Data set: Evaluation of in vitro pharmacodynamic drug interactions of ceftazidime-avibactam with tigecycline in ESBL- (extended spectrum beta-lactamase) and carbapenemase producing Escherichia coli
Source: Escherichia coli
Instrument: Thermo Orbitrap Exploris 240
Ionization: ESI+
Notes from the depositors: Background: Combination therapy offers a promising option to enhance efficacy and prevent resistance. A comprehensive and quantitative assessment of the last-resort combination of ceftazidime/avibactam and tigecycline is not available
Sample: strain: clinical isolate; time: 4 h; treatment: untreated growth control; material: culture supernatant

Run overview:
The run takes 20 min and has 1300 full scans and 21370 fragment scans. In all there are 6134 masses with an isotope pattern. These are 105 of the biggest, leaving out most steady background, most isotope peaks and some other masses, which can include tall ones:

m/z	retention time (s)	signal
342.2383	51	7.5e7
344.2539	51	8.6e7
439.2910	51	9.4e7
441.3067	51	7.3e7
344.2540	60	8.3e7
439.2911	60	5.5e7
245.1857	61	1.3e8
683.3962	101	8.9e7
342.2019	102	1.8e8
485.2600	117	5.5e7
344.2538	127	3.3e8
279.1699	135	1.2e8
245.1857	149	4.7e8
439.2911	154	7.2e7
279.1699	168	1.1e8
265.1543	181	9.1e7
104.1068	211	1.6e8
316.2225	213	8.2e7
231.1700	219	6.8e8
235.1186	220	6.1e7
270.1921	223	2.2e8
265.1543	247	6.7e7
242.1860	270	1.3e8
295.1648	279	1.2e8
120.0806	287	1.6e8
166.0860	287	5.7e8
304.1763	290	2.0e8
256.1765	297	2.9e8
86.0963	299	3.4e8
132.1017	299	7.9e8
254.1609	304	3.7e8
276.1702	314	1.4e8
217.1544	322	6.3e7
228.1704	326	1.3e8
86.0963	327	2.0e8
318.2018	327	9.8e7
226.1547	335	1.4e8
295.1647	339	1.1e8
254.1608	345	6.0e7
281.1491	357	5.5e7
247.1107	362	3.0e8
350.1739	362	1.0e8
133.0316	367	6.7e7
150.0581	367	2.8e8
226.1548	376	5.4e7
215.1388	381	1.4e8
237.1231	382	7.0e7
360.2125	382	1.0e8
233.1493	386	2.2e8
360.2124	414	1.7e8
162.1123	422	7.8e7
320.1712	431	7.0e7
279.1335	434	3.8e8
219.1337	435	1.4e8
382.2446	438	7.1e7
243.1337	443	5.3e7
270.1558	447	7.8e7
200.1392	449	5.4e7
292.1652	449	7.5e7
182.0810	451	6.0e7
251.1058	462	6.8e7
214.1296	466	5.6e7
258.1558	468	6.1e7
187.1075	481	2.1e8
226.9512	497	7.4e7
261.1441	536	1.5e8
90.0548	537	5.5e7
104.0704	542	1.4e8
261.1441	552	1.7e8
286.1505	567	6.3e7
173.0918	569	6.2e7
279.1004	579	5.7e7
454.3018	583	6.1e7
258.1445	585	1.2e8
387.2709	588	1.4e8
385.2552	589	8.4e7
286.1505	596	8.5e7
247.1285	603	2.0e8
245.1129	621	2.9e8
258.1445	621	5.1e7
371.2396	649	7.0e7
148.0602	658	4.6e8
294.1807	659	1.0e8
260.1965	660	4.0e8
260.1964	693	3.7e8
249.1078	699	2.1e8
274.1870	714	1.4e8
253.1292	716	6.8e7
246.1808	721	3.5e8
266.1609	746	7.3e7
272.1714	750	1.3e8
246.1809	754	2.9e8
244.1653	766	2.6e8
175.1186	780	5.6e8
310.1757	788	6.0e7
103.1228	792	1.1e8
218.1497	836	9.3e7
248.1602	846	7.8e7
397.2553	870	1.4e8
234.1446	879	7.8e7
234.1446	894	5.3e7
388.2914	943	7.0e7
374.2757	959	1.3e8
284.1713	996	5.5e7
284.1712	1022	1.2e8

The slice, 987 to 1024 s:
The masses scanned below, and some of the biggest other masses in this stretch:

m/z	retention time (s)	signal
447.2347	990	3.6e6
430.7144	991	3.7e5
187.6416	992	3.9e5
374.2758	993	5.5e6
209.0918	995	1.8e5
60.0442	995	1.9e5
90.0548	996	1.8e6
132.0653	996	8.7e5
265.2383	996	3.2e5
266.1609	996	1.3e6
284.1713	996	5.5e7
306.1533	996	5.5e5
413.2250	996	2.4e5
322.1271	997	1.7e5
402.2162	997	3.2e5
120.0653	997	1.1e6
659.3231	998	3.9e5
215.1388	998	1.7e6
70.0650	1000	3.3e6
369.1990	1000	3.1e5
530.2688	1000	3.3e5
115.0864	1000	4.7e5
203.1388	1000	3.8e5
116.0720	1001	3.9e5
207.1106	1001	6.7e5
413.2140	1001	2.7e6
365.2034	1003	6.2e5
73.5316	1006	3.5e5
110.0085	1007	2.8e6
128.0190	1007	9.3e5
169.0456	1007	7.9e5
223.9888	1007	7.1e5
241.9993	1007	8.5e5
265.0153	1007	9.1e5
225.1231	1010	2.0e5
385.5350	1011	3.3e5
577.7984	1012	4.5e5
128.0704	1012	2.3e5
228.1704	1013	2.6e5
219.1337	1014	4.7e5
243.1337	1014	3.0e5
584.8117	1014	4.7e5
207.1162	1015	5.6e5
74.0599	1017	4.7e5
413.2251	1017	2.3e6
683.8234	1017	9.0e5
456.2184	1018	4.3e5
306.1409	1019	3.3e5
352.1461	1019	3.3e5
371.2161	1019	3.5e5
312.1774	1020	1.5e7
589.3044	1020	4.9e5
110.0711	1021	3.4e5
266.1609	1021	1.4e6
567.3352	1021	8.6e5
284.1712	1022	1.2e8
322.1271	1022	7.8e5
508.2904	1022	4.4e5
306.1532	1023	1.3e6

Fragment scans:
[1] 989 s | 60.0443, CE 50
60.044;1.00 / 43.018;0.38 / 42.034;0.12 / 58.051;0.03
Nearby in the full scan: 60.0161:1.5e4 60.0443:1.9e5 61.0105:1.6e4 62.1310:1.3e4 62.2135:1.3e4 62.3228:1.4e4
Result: The ion is C2H6NO+. (p = 1.00).
Assigned peaks:
42.034: C2H4N+ (H2O lost)
43.018: C2H3O+ (NH3 lost)
60.044: C2H6NO+ (precursor)

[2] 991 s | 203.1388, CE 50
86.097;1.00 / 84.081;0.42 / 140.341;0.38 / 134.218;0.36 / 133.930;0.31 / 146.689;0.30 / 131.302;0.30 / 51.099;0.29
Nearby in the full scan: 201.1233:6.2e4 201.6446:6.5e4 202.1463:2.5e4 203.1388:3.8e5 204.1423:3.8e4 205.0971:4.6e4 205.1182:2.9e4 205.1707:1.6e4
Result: The ion is C9H19N2O3+. Some main peaks are unassigned, so the spectrum may be mixed.

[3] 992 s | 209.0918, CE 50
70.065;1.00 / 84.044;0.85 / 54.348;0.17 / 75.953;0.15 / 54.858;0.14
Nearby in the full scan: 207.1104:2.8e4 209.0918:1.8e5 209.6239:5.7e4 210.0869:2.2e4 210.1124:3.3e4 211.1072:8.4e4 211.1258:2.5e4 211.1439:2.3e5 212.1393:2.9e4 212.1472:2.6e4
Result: The ion is C10H13N2O3+. (p = 0.99). Likely class: Carboxylic acids and derivatives.
Structure candidates for C10H14N2O4 [M+H-H2O]+, most likely first:
PyroGlu-Pro, O=C1CCC(C(=O)N2CCCC2C(=O)O)N1 0.10
none of these 0.90
Assigned peaks:
70.065: C4H8N+
84.044: C4H6NO+

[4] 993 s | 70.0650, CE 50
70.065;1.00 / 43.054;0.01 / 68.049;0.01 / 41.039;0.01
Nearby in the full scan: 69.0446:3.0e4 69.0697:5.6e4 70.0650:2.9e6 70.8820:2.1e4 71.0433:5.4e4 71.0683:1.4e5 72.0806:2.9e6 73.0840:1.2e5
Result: The ion is C4H8N+. (p = 0.99).
Assigned peaks:
41.039: C3H5+ (CH3N lost)
43.054: C3H7+ (HCN lost)
70.065: C4H8N+ (precursor)

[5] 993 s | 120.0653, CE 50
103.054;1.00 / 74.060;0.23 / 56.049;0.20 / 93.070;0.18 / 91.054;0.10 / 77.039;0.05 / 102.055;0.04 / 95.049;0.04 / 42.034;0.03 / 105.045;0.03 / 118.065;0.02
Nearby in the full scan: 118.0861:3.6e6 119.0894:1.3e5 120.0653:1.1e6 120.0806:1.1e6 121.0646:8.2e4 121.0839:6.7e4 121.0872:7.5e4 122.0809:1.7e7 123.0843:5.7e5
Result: The ion is C4H10NO3+. The spectrum may be mixed.

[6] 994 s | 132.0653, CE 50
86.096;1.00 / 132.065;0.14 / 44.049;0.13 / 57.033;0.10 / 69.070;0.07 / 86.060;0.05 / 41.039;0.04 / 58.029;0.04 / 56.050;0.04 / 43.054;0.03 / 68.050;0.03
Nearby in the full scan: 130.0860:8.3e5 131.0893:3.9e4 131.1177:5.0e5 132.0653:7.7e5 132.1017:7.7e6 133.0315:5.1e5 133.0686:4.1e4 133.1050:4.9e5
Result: The ion is C5H10NO3+. Some main peaks are unassigned, so the spectrum may be mixed. The spectrum may be mixed.

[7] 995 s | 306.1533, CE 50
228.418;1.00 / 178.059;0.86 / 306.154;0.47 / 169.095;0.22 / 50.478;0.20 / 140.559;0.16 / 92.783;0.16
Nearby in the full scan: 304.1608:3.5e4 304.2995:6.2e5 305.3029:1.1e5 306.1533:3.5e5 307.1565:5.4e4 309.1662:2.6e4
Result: Ion formula probably C12H21N5NaO3+.

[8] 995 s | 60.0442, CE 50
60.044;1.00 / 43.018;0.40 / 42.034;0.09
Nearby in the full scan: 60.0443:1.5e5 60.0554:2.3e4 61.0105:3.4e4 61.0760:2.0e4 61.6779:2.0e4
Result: [M+H]+ of C2H5NO; a weak lead is Acetamide, CC(N)=O or something close to it. (p = 0.52). Likely class: Carboximidic acids and derivatives.
Structure candidates for C2H5NO [M+H]+, most likely first:
Acetamide, CC(N)=O 0.48
none of these 0.52
Assigned peaks:
42.034: C2H4N+ (H2O lost)
43.018: C2H3O+ (NH3 lost)
60.044: C2H6NO+ (precursor)

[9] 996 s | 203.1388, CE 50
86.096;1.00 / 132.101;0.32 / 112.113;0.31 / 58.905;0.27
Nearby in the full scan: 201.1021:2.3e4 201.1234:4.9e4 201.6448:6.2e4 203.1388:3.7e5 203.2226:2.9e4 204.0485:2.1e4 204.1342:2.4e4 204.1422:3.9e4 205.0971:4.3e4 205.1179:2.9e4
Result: Ion C9H19N2O3+, likely [M+H]+ of C9H18N2O3; structure open. (p = 0.80). Likely class: Carboxylic acids and derivatives.
Assigned peaks:
86.096: C5H12N+
112.113: C7H14N+ (C2H5NO3 lost)
132.101: C6H14NO2+ (C3H5NO lost)

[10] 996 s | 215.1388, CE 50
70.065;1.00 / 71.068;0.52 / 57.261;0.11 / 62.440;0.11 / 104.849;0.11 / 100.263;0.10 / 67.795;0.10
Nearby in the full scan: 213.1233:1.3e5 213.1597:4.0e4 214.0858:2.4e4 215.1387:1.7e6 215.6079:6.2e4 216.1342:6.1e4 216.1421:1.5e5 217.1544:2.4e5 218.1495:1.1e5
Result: Ion formula probably C10H19N2O3+. (p = 0.66).
Assigned peaks:
70.065: C4H8N+

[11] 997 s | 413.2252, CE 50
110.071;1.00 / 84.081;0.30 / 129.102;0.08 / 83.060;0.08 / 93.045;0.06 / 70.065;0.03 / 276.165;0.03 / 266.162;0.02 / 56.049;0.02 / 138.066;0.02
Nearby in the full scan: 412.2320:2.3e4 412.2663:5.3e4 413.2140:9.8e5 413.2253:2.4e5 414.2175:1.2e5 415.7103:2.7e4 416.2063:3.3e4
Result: Ion formula probably C16H29N8O5+. (p = 0.61) The spectrum may be mixed.
Assigned peaks:
83.060: C4H7N2+
84.081: C5H10N+
93.045: C5H5N2+
110.071: C5H8N3+
129.102: C6H13N2O+

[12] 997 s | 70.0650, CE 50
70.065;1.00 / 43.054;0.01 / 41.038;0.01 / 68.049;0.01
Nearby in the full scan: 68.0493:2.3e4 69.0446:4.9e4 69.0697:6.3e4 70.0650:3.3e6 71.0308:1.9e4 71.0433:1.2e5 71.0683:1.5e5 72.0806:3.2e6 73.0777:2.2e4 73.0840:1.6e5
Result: The ion is C4H8N+. May be an in-source fragment. (p = 0.99).
Assigned peaks:
41.038: C3H5+ (CH3N lost)
43.054: C3H7+ (HCN lost)
70.065: C4H8N+ (precursor)

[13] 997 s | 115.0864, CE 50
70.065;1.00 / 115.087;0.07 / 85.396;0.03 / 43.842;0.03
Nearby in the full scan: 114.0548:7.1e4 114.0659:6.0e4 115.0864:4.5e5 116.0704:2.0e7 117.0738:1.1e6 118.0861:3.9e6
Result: The ion is C5H11N2O+. (p = 0.98). Likely class: Carboxylic acids and derivatives. This scan alone may not settle the call.
Assigned peaks:
70.065: C4H8N+ (CH3NO lost)
115.087: C5H11N2O+ (precursor)

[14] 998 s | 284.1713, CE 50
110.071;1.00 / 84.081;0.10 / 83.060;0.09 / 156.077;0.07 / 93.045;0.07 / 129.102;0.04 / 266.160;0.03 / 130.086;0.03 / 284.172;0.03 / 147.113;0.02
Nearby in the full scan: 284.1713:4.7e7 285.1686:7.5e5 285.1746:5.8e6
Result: [M+H]+ of C12H21N5O3; a weak lead is Histidinyl-Lysine, NCCCCC(NC(=O)C(N)Cc1c[nH]cn1)C(=O)O or something close to it. (p = 0.51). Likely class: Carboxylic acids and derivatives.
Structure candidates for C12H21N5O3 [M+H]+, most likely first:
Histidinyl-Lysine, NCCCCC(NC(=O)C(N)Cc1c[nH]cn1)C(=O)O 0.33
lysylhistidine, NCCCCC(N)C(=O)NC(Cc1cnc[nH]1)C(=O)O 0.14
none of these 0.53
Assigned peaks:
83.060: C4H7N2+
84.081: C5H10N+
93.045: C5H5N2+
110.071: C5H8N3+
129.102: C6H13N2O+
156.077: C6H10N3O2+
284.172: C12H22N5O3+ (precursor)

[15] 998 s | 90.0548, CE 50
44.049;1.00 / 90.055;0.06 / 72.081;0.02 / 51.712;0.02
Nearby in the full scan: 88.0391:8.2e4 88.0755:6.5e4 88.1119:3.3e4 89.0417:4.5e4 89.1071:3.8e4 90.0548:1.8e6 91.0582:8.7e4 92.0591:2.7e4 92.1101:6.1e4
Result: Tentatively Alanine, CC(N)C(=O)O (C3H7NO2, [M+H]+). (p = 0.51). Likely class: Carboxylic acids and derivatives.
Structure candidates for C3H7NO2 [M+H]+, most likely first:
Alanine, CC(N)C(=O)O 0.51
Sarcosine, CNCC(=O)O 0.13
none of these 0.36
Assigned peaks:
44.049: C2H6N+ (CH2O2 lost)
90.055: C3H8NO2+ (precursor)

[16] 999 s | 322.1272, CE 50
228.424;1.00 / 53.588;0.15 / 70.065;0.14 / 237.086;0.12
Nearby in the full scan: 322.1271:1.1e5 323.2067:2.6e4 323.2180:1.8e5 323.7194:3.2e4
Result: Comes out with scan 14, and the two masses fit one molecule, C12H21N5O3, as [M+H]+ there and [M+K]+ here. So this ion is probably C12H21KN5O3+.

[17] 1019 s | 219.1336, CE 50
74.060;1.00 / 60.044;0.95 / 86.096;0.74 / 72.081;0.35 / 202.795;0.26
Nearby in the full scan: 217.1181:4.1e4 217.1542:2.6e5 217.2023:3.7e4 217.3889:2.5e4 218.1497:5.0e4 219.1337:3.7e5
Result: Ion C9H19N2O4+, likely [M+H]+ of C9H18N2O4; structure open. (p = 0.99). Likely class: Carboxylic acids and derivatives.
Structure candidates for C9H18N2O4 [M+H]+, most likely first:
Leu-Ser, CC(C)CC(N)C(=O)NC(CO)C(=O)O 0.05
Serylleucine, CC(C)CC(NC(=O)C(N)CO)C(=O)O 0.05
none of these 0.90
Assigned peaks:
60.044: C2H6NO+
72.081: C4H10N+
74.060: C3H8NO+
86.096: C5H12N+

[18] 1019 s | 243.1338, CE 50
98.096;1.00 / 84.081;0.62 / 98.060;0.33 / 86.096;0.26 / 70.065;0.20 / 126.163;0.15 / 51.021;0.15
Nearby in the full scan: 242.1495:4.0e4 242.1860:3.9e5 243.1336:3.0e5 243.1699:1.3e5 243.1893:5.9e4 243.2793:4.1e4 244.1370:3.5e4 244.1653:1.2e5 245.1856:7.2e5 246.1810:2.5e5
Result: The ion is C11H19N2O4+. (p = 0.99).
Assigned peaks:
70.065: C4H8N+
84.081: C5H10N+
86.096: C5H12N+
98.060: C5H8NO+
98.096: C6H12N+

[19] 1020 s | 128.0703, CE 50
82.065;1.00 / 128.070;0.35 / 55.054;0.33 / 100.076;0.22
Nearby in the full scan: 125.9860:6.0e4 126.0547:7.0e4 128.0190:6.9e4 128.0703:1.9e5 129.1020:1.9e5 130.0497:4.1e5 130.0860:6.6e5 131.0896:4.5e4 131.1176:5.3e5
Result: The ion is C6H10NO2+. (p = 1.00).
Structure candidates, most likely first:
O=C(O)C1=NCCCC1 as [M+H]+ 0.31
Isoguvacine, O=C(O)C1=CCNCC1 as [M+H]+ 0.07
O=C(O)C1CCC(O)CN1 as [M+H-H2O]+ 0.04
4-Methylene-proline, C=C1CNC(C(=O)O)C1 as [M+H]+ 0.04
none of these 0.54
Assigned peaks:
55.054: C4H7+ (C2H3NO2 lost)
82.065: C5H8N+ (CH2O2 lost)
100.076: C5H10NO+ (CO lost)
128.070: C6H10NO2+ (precursor)

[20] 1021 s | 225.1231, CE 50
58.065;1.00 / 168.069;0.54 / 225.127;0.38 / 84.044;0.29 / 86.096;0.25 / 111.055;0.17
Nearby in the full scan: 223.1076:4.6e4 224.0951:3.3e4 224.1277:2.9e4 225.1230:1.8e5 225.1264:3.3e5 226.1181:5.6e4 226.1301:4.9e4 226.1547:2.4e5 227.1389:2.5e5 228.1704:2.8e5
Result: The ion is C11H17N2O3+. This scan alone may not settle the call. (p = 0.97) The spectrum may be mixed.
Assigned peaks:
58.065: C3H8N+
84.044: C4H6NO+
86.096: C5H12N+
111.055: C5H7N2O+

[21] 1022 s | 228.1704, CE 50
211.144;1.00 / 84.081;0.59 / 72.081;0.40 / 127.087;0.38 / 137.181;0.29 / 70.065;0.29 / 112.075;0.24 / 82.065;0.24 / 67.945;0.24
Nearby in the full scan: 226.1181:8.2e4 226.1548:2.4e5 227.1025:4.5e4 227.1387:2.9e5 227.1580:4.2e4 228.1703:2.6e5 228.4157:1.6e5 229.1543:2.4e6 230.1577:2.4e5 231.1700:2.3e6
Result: The ion is C11H22N3O2+. (p = 0.97).
Assigned peaks:
70.065: C4H8N+
72.081: C4H10N+
82.065: C5H8N+
84.081: C5H10N+
112.075: C6H10NO+
127.087: C6H11N2O+
211.144: C11H19N2O2+ (NH3 lost)

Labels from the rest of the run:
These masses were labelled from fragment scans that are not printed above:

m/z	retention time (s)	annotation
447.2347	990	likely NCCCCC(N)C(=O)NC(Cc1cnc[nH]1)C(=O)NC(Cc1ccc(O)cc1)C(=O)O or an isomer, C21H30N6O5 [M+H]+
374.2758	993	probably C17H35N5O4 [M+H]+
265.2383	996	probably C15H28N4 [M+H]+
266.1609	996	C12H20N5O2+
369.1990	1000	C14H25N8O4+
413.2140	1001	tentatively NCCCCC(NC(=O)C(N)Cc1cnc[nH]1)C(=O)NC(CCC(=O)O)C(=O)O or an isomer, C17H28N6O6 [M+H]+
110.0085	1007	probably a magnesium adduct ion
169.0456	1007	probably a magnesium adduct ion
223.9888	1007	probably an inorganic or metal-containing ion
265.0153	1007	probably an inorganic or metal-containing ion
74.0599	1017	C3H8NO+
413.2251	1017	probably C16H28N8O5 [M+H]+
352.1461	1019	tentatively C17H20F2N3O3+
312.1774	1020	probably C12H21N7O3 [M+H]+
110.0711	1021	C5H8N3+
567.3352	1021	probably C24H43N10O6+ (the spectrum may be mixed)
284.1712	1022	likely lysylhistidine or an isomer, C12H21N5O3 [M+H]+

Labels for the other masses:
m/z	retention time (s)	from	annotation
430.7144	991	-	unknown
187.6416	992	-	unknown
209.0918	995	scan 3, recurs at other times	C10H13N2O3+ (perhaps background, or a peak's tail)
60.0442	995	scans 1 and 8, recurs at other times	tentatively Acetamide or an isomer, C2H5NO [M+H]+ (perhaps background, or a peak's tail)
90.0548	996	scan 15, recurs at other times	tentatively Alanine, C3H7NO2 [M+H]+ (perhaps background, or a peak's tail)
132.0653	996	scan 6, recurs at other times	probably C5H10NO3+ (the spectrum may be mixed) (perhaps background, or a peak's tail)
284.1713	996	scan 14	tentatively Histidinyl-Lysine or an isomer, C12H21N5O3 [M+H]+
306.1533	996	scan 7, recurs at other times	tentatively C12H21N5NaO3+ (perhaps background, or a peak's tail)
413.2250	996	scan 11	tentatively C16H29N8O5+ (the spectrum may be mixed)
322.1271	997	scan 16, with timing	probably [M+K]+ of the molecule that gives 284.1713 (tentatively Histidinyl-Lysine or an isomer)
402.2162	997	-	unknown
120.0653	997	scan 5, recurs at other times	probably C4H10NO3+ (the spectrum may be mixed) (perhaps background, or a peak's tail)
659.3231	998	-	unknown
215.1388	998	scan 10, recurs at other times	tentatively C10H19N2O3+ (perhaps background, or a peak's tail)
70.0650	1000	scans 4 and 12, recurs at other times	C4H8N+ (perhaps background, or a peak's tail)
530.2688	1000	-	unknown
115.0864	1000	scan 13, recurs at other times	probably C5H11N2O+ (perhaps background, or a peak's tail)
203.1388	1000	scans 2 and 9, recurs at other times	probably C9H18N2O3 [M+H]+ (perhaps background, or a peak's tail)
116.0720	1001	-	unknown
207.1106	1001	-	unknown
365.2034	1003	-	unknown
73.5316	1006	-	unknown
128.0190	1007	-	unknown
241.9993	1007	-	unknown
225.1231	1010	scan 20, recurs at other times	probably C11H17N2O3+ (the spectrum may be mixed) (perhaps background, or a peak's tail)
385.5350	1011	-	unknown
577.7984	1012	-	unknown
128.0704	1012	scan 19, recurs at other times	C6H10NO2+ (perhaps background, or a peak's tail)
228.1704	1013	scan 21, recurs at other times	C11H22N3O2+ (perhaps background, or a peak's tail)
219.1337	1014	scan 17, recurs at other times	probably C9H18N2O4 [M+H]+ (perhaps background, or a peak's tail)
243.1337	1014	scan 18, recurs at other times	C11H19N2O4+ (perhaps background, or a peak's tail)
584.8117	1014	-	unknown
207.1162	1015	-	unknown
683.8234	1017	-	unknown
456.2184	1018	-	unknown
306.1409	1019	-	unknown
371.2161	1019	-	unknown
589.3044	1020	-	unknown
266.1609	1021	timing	probably [M+H-H2O]+ of the molecule that gives 284.1712 (likely lysylhistidine or an isomer)
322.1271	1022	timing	probably [M+K]+ of the molecule that gives 284.1712 (likely lysylhistidine or an isomer)
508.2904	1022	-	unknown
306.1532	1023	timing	probably [M+Na]+ of the molecule that gives 284.1712 (likely lysylhistidine or an isomer)

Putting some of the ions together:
- At 996 s, 2 masses probably come from one molecule, tentatively Histidinyl-Lysine or an isomer (C12H21N5O3): 284.1713 [M+H]+ and 322.1271 [M+K]+.
- At 1022 s, 4 masses probably come from one molecule, likely lysylhistidine or an isomer (C12H21N5O3): 284.1712 [M+H]+, 306.1532 [M+Na]+, 322.1271 [M+K]+ and 266.1609 [M+H-H2O]+.